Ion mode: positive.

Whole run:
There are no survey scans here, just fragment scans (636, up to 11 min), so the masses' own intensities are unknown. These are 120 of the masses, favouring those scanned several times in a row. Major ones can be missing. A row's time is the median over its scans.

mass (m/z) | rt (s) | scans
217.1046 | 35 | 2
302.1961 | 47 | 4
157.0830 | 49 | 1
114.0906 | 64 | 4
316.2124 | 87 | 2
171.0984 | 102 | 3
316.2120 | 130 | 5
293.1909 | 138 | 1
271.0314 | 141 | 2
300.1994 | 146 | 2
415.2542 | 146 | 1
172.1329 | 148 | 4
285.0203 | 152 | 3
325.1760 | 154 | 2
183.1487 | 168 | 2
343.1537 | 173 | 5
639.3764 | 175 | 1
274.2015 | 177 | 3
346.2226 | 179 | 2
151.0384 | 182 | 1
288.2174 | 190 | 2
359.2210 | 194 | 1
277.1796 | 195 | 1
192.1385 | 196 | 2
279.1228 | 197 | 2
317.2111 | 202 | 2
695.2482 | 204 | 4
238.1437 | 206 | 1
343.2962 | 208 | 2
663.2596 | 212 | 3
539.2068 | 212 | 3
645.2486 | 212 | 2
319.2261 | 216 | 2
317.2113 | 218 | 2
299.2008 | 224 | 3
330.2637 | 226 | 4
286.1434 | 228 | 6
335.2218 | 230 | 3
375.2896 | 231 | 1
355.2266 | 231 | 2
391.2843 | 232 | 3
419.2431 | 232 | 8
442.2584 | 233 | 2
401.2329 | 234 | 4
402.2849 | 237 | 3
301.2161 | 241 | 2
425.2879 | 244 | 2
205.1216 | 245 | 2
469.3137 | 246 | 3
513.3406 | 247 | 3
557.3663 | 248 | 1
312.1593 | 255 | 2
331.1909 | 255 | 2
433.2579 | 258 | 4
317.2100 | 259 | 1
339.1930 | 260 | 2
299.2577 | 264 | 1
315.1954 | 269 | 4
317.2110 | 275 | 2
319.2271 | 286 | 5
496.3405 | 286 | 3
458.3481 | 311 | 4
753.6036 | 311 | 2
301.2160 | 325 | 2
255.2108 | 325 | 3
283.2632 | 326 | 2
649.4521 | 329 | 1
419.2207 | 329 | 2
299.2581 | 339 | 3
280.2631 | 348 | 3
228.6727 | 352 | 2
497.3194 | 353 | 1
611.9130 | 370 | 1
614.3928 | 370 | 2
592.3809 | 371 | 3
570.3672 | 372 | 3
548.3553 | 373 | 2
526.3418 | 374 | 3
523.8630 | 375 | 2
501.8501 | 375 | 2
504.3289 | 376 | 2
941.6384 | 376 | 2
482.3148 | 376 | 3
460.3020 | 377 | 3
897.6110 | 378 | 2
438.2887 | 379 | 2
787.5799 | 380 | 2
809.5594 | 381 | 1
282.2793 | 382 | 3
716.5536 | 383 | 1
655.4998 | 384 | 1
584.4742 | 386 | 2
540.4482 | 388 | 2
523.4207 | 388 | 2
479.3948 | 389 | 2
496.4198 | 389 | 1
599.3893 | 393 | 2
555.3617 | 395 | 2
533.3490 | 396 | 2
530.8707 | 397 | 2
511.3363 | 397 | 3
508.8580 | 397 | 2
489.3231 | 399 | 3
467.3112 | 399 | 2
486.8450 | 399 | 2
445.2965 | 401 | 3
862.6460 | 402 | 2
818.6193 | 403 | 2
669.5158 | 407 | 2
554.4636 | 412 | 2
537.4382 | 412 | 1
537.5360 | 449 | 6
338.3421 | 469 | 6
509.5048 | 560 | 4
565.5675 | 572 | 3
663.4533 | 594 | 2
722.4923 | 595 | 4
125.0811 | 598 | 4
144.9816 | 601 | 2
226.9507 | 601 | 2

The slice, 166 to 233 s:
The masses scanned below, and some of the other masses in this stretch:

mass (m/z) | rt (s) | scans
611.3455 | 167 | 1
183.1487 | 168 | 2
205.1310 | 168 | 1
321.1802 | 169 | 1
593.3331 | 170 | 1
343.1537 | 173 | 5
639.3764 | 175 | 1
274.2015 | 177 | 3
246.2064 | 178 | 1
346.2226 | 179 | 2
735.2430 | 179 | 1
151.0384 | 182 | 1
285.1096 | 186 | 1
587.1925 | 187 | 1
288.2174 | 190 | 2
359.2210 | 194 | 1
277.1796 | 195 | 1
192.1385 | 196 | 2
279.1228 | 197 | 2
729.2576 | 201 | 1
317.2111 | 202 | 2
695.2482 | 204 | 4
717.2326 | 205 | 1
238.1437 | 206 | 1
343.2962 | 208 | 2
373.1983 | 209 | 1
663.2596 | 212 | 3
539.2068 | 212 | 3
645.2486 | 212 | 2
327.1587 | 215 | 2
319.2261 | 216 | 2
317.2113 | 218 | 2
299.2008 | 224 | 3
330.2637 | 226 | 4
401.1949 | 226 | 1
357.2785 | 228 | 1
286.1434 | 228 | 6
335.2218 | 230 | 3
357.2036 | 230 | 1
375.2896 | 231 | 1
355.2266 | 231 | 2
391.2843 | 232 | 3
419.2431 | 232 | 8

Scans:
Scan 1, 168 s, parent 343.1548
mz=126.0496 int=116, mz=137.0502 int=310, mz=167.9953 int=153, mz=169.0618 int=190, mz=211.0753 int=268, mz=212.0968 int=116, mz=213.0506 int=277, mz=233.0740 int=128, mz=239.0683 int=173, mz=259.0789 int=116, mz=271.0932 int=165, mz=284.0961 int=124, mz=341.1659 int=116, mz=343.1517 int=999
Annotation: Tentative composition C20H23O5+. A better scan would help confirm this. Much of the strong signal is not assigned to this ion.

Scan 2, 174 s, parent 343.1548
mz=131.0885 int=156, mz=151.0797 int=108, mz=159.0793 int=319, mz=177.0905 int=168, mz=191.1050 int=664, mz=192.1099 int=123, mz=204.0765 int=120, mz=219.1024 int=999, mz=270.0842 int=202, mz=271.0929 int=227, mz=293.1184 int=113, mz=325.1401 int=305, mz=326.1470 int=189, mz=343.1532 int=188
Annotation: Ion formula C20H23O5+; adduct and structure open. A better scan would help confirm this.

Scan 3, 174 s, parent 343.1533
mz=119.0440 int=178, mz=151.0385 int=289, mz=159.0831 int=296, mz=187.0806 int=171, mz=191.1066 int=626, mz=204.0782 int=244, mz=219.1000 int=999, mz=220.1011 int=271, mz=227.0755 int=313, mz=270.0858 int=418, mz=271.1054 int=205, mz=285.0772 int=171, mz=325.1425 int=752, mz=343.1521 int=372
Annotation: C20H23O5+; most likely C20H22O5 as [M+H]+. No structure assigned.

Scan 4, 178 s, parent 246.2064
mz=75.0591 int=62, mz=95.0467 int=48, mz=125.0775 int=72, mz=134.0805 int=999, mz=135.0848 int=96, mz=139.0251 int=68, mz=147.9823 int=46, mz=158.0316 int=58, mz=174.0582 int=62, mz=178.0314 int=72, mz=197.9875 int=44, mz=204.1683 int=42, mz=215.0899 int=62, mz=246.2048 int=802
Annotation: Tentative composition C13H28NO3+.
Peak formulas, by exact mass:
134.0805 C5H12NO3+ (loss of C8H16)
246.2048 precursor

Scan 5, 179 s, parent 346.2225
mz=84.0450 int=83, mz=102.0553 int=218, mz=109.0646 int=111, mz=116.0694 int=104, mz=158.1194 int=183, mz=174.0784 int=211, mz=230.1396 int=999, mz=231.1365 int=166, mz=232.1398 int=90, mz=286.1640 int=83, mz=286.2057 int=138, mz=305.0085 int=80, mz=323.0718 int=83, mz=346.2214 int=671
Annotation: Tentative composition C17H32NO6+. This spectrum alone may not be enough to confirm it.
Chance of each structure for C17H31NO6 [M+H]+:
CC(O)C(NC(=O)CCCCCCCCCCCC(=O)O)C(=O)O, p=19%
COC(=O)CCCCCCCCCCC(=O)NC(C(=O)O)C(C)O, p=3%
not listed, p=78%
Peak formulas, by exact mass:
84.0450 C4H6NO+
102.0553 C4H8NO2+
109.0646 C7H9O+
116.0694 C5H10NO2+
230.1396 C11H20NO4+ (loss of C6H12O2)
231.1365 C15H19O2+
286.1640 C14H24NO5+ (loss of C3H8O)
346.2214 precursor

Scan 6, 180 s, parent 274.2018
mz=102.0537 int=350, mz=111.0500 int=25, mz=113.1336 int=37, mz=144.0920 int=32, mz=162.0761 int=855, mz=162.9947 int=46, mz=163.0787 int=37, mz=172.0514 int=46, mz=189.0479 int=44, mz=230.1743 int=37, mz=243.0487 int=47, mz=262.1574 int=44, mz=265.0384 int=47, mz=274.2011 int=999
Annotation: C14H28NO4+; most likely C14H27NO4 as [M+H]+. No structure assigned. A better scan would help confirm this.
Chance of each structure for C14H27NO4 [M+H]+:
butyl 3-[(3-butoxy-3-oxopropyl)amino]propanoate, CCCCOC(=O)CCNCCC(=O)OCCCC, p=10%
not listed, p=90%
Peak formulas, by exact mass:
102.0537 C4H8NO2+ (loss of C10H20O2)
162.0761 C6H12NO4+ (loss of C8H16)
230.1743 C12H24NO3+ (loss of C2H4O)
274.2011 precursor

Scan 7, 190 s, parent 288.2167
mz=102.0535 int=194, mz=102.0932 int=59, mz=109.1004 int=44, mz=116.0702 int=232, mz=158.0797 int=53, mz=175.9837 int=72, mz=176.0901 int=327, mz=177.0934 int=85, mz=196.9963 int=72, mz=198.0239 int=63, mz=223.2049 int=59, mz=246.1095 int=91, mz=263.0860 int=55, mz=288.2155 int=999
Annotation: Ion formula C15H30NO4+; adduct and structure open.

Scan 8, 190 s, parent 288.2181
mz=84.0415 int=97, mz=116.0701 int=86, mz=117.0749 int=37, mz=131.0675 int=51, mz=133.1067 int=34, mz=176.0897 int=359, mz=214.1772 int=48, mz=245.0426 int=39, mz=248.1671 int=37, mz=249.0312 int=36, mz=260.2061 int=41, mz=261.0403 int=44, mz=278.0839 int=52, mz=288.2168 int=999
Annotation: Tentative composition C15H30NO4+. A better scan would help confirm this.

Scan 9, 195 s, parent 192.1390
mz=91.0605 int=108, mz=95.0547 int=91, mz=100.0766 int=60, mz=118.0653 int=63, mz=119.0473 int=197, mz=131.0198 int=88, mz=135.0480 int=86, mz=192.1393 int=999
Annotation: Ion formula C12H18NO+; adduct and structure open.

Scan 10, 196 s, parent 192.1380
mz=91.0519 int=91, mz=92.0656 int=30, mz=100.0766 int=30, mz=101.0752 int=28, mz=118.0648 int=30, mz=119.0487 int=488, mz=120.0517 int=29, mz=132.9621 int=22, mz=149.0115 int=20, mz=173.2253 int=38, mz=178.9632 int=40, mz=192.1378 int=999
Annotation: Ion formula C12H18NO+; adduct and structure open. Class: Benzene and substituted derivatives.
Peak formulas, by exact mass:
100.0766 C5H10NO+ (loss of C7H8)
118.0648 C8H8N+ (loss of C4H10O)
119.0487 C8H7O+ (loss of C4H11N)
192.1378 precursor

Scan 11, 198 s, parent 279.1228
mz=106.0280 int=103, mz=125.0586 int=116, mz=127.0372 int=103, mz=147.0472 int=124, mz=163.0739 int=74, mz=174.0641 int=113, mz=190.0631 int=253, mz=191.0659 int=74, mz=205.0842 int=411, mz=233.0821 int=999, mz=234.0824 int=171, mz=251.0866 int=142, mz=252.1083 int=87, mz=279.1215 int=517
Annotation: C15H19O5+; most likely C15H18O5 as [M+H]+. No structure assigned. A better scan would help confirm this.
Peak formulas, by exact mass:
125.0586 C7H9O2+ (loss of C8H10O3)
190.0631 C11H10O3+•
233.0821 C13H13O4+ (loss of C2H6O)
279.1215 precursor

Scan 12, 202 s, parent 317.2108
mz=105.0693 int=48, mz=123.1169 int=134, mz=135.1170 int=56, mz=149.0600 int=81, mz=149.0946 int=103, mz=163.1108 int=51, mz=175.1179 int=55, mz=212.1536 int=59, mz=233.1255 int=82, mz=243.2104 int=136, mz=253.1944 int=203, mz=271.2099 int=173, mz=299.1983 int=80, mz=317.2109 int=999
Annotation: C20H29O3+; most likely C20H28O3 as [M+H]+. No structure assigned.

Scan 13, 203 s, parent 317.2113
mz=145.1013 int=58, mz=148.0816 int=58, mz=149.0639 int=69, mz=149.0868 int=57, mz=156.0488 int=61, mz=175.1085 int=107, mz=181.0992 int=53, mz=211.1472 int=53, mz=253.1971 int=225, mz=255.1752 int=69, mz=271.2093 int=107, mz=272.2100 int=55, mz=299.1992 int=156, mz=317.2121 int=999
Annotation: C20H29O3+; most likely C20H28O3 as [M+H]+. No structure assigned.

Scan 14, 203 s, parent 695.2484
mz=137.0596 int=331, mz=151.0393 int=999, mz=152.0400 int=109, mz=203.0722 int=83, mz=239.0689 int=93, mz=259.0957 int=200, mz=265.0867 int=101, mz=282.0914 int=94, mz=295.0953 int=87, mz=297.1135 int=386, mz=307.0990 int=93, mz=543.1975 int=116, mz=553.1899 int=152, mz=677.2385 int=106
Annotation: Tentative composition C40H39O11+.
Peak formulas, by exact mass:
137.0596 C8H9O2+
151.0393 C8H7O3+
239.0689 C15H11O3+
259.0957 C15H15O4+
265.0867 C17H13O3+
295.0953 C18H15O4+
297.1135 C18H17O4+
677.2385 C40H37O10+ (loss of H2O)

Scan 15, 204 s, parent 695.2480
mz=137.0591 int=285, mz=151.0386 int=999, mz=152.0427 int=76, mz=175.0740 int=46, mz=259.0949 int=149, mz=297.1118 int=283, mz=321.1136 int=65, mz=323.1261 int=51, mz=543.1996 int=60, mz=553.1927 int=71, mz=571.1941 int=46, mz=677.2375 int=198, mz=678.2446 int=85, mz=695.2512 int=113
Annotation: Ion formula C40H39O11+; adduct and structure open.
Peak formulas, by exact mass:
137.0591 C8H9O2+
151.0386 C8H7O3+
175.0740 C11H11O2+
259.0949 C15H15O4+
297.1118 C18H17O4+
321.1136 C20H17O4+
323.1261 C20H19O4+
543.1996 C32H31O8+ (loss of C8H8O3)
571.1941 C33H31O9+ (loss of C7H8O2)
677.2375 C40H37O10+ (loss of H2O)
695.2512 precursor

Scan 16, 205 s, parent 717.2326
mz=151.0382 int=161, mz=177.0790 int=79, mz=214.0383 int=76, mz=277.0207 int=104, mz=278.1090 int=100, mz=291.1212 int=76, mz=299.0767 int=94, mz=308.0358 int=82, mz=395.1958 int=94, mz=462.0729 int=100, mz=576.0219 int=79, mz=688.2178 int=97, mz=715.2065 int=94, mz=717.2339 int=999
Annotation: Ion formula C40H38NaO11+; adduct and structure open. Another ion of the same compound would help confirm this.
Peak formulas, by exact mass:
151.0382 C8H7O3+
277.0207 C9H9O10+
278.1090 C22H14+•
299.0767 C13H15O8+
395.1958 C26H28NaO2+
717.2339 precursor

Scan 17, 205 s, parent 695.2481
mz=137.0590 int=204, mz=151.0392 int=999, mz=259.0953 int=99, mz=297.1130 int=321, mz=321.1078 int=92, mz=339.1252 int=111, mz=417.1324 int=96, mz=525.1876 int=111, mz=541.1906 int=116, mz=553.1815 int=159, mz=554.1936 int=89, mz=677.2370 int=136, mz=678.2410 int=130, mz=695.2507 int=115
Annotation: Ion formula C40H39O11+; adduct and structure open. A better scan would help confirm this.
Peak formulas, by exact mass:
137.0590 C8H9O2+
151.0392 C8H7O3+
259.0953 C15H15O4+
297.1130 C18H17O4+
417.1324 C25H21O6+
525.1876 C32H29O7+ (loss of C8H10O4)
553.1815 C33H29O8+ (loss of C7H10O3)
677.2370 C40H37O10+ (loss of H2O)
678.2410 C40H38O10+•
695.2507 precursor

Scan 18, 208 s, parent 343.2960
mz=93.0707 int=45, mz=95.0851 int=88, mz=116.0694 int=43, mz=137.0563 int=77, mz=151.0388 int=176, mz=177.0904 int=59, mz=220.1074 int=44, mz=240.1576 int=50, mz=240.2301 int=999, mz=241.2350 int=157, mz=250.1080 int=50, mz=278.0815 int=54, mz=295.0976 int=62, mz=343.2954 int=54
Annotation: Ion formula C19H39N2O3+; adduct and structure open. A better scan would help confirm this.

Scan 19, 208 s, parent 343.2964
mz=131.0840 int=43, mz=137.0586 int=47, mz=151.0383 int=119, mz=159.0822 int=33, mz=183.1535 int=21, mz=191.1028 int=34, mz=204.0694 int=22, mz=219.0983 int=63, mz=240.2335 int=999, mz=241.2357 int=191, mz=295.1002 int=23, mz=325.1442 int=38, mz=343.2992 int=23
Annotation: Ion formula C19H39N2O3+; adduct and structure open. Class: Carboxylic acids and derivatives.
Peak formulas, by exact mass:
137.0586 C8H9O2+
240.2335 C15H30NO+ (loss of C4H9NO2)
343.2992 precursor

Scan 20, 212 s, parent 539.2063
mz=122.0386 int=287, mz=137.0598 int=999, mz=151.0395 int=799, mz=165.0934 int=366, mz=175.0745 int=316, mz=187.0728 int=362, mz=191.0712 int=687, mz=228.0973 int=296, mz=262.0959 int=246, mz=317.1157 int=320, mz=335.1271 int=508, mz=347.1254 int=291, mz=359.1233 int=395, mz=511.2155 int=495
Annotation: Ranked ion formulas (unconfirmed): C26H36KN4O4S+, score 0.53. The first would be C26H36N4O4S as [M+K]+. If C26H36KN4O4S+: assigned ions: 511.2155 C25H36KN4O3S+, 359.1233 C22H24KS+, 347.1254 C18H20KN4O+, 228.0973 C9H14N3O4+, 191.0712 C11H11O3+, 187.0728 C7H16KO3+, 175.0745 C11H11O2+, 165.0934 C7H17O2S+, 151.0395 C8H7O3+, 137.0598 C8H9O2+.

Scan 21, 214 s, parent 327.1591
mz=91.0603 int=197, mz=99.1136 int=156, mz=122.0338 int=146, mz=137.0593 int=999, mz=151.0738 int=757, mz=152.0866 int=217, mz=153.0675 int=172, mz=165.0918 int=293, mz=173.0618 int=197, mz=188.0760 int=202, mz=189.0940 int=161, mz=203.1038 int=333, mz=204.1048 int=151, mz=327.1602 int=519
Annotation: C20H23O4+; most likely C20H22O4 as [M+H]+. No structure assigned. Much of the strong signal is not assigned to this ion.

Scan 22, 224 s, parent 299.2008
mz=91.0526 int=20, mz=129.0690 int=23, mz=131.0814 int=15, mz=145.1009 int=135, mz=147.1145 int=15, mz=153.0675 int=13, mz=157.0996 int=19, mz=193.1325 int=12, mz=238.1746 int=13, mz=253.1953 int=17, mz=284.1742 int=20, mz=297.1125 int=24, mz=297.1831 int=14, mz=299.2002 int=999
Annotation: Ion formula C20H27O2+; adduct and structure open.
Peak formulas, by exact mass:
129.0690 C10H9+ (loss of C10H18O2)
145.1009 C11H13+ (loss of C9H14O2)
253.1953 C19H25+ (loss of CH2O2)
299.2002 precursor

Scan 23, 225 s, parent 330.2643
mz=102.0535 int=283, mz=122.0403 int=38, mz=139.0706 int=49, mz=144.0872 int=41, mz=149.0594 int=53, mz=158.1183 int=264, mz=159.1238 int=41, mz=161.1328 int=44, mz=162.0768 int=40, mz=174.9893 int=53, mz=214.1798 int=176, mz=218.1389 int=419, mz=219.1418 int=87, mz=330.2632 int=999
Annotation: C18H36NO4+; most likely C18H35NO4 as [M+H]+. No structure assigned.
Peak formulas, by exact mass:
149.0594 C9H9O2+
158.1183 C8H16NO2+ (loss of C10H20O2)
161.1328 C12H17+
162.0768 C6H12NO4+ (loss of C12H24)
214.1798 C12H24NO2+ (loss of C6H12O2)
218.1389 C10H20NO4+ (loss of C8H16)
330.2632 precursor

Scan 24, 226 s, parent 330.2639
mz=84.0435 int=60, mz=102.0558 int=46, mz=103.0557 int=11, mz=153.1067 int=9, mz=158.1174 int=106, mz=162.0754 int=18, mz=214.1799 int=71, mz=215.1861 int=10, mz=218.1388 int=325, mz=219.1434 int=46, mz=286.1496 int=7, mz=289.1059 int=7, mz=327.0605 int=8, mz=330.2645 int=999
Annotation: C18H36NO4+; most likely C18H35NO4 as [M+H]+. No structure assigned.
Peak formulas, by exact mass:
84.0435 C4H6NO+
102.0558 C4H8NO2+
158.1174 C8H16NO2+ (loss of C10H20O2)
162.0754 C6H12NO4+ (loss of C12H24)
214.1799 C12H24NO2+ (loss of C6H12O2)
218.1388 C10H20NO4+ (loss of C8H16)
330.2645 precursor

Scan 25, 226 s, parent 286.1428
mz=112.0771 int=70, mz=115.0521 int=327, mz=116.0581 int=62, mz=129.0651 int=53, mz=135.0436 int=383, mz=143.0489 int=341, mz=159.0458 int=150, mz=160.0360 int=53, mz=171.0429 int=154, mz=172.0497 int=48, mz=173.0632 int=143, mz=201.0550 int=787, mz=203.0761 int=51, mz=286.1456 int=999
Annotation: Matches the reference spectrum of Piperine. Formula C17H19NO3, ion [M+H]+, structure O=C(C=CC=Cc1ccc2c(c1)OCO2)N1CCCCC1. Compound class: Alkaloids and derivatives.
Peak formulas, by exact mass:
135.0436 C8H7O2+ (loss of C9H13NO)
143.0489 C10H7O+ (loss of C7H13NO2)
171.0429 C11H7O2+ (loss of C6H13NO)
201.0550 C12H9O3+ from *C(=O)C=CC=Cc1ccc2c(c1)OCO2
286.1456 precursor

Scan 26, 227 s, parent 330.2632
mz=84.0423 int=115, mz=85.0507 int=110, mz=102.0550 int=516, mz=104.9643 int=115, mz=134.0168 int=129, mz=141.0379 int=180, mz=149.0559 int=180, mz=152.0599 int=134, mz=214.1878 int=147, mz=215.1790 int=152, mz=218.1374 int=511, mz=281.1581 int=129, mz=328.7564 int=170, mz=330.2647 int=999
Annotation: Tentative composition C18H36NO4+.

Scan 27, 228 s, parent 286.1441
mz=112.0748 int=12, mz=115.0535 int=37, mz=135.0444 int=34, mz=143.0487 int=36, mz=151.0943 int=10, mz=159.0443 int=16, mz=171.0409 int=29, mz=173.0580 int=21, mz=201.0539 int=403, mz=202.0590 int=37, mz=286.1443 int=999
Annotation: Neutral formula C17H19NO3 ([M+H]+); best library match Piperine, SMILES O=C(C=CC=Cc1ccc2c(c1)OCO2)N1CCCCC1. (Alkaloids and derivatives).
Peak formulas, by exact mass:
115.0535 C9H7+ (loss of C8H13NO3)
135.0444 C8H7O2+ (loss of C9H13NO)
143.0487 C10H7O+ (loss of C7H13NO2)
159.0443 C10H7O2+ (loss of C7H13NO)
201.0539 C12H9O3+ from *C(=O)C=CC=Cc1ccc2c(c1)OCO2
286.1443 precursor

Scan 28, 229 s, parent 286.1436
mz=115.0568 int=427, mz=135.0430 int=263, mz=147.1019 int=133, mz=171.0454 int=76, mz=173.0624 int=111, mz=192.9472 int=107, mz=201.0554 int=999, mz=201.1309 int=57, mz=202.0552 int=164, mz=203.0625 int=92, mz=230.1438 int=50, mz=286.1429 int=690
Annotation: Ion formula C17H20NO3+; adduct and structure open. A better scan would help confirm this.
Peak formulas, by exact mass:
135.0430 C8H7O2+ (loss of C9H13NO)
147.1019 C7H15O3+ (loss of C10H5N)
201.0554 C12H9O3+ (loss of C5H11N)
286.1429 precursor

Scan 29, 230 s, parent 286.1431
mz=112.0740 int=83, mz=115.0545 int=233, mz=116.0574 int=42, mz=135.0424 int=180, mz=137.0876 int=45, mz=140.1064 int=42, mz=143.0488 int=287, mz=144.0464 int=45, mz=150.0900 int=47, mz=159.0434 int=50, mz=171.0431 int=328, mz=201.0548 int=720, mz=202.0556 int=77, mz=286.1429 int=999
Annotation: Ion formula C17H20NO3+; adduct and structure open. Class: Benzodioxoles.
Peak formulas, by exact mass:
115.0545 C9H7+ (loss of C8H13NO3)
140.1064 C8H14NO+ (loss of C9H6O2)
143.0488 C10H7O+ (loss of C7H13NO2)
159.0434 C10H7O2+ (loss of C7H13NO)
171.0431 C11H7O2+ (loss of C6H13NO)
201.0548 C12H9O3+ (loss of C5H11N)
286.1429 precursor

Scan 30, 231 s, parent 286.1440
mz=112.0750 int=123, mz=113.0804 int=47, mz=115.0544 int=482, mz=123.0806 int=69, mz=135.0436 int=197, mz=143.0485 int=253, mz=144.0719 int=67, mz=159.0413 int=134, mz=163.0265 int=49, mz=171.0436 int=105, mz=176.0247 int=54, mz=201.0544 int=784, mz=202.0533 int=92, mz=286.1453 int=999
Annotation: C17H19NO3, [M+H]+: Piperine or an isomer (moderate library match). O=C(C=CC=Cc1ccc2c(c1)OCO2)N1CCCCC1. Class: Alkaloids and derivatives.
Peak formulas, by exact mass:
112.0750 C6H10NO+ (loss of C11H10O2)
115.0544 C9H7+ (loss of C8H13NO3)
135.0436 C8H7O2+ (loss of C9H13NO)
143.0485 C10H7O+ (loss of C7H13NO2)
171.0436 C11H7O2+ (loss of C6H13NO)
201.0544 C12H9O3+ (loss of C5H11N)
286.1453 precursor

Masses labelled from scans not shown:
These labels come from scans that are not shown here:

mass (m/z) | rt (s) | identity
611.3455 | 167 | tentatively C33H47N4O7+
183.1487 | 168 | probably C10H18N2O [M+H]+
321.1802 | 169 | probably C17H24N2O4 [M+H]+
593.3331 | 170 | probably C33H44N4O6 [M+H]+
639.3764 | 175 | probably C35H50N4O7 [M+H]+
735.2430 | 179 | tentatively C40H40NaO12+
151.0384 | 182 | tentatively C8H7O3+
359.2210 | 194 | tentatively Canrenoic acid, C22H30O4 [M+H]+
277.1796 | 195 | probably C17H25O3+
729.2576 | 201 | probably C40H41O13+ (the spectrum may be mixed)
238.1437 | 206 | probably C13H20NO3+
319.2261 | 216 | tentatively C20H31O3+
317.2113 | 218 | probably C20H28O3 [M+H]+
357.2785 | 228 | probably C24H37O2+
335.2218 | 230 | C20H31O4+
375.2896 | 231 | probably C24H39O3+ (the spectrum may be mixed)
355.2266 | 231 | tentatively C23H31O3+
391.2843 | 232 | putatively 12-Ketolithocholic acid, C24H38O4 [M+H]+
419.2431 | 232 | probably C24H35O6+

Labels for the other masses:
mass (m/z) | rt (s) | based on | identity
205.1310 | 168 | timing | probably [M+Na]+ of the molecule that gives 183.1487 (C10H18N2O)
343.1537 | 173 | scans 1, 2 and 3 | probably C20H22O5 [M+H]+
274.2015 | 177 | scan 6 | probably C14H27NO4 [M+H]+
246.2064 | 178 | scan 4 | tentatively C13H28NO3+
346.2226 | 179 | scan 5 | tentatively C17H32NO6+
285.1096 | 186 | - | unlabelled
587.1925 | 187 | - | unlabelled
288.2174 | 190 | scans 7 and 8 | probably C15H30NO4+
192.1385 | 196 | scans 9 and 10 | probably C12H18NO+
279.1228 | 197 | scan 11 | probably C15H18O5 [M+H]+
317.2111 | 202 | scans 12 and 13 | probably C20H28O3 [M+H]+
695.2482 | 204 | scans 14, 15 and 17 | tentatively C40H39O11+
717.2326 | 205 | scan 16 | probably C40H38NaO11+
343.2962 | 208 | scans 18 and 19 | probably C19H39N2O3+
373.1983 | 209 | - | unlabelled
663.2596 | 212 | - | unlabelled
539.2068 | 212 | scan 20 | unlabelled
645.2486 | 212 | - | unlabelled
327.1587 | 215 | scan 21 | probably C20H22O4 [M+H]+ (the spectrum may be mixed)
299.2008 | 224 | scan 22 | C20H27O2+
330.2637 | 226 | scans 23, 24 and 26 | probably C18H35NO4 [M+H]+
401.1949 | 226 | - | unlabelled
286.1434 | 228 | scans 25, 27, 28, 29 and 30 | putatively Piperine, C17H19NO3 [M+H]+
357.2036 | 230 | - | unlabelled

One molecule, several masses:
- At 168 s, 2 masses probably come from one molecule, C10H18N2O: 183.1487 [M+H]+ and 205.1310 [M+Na]+.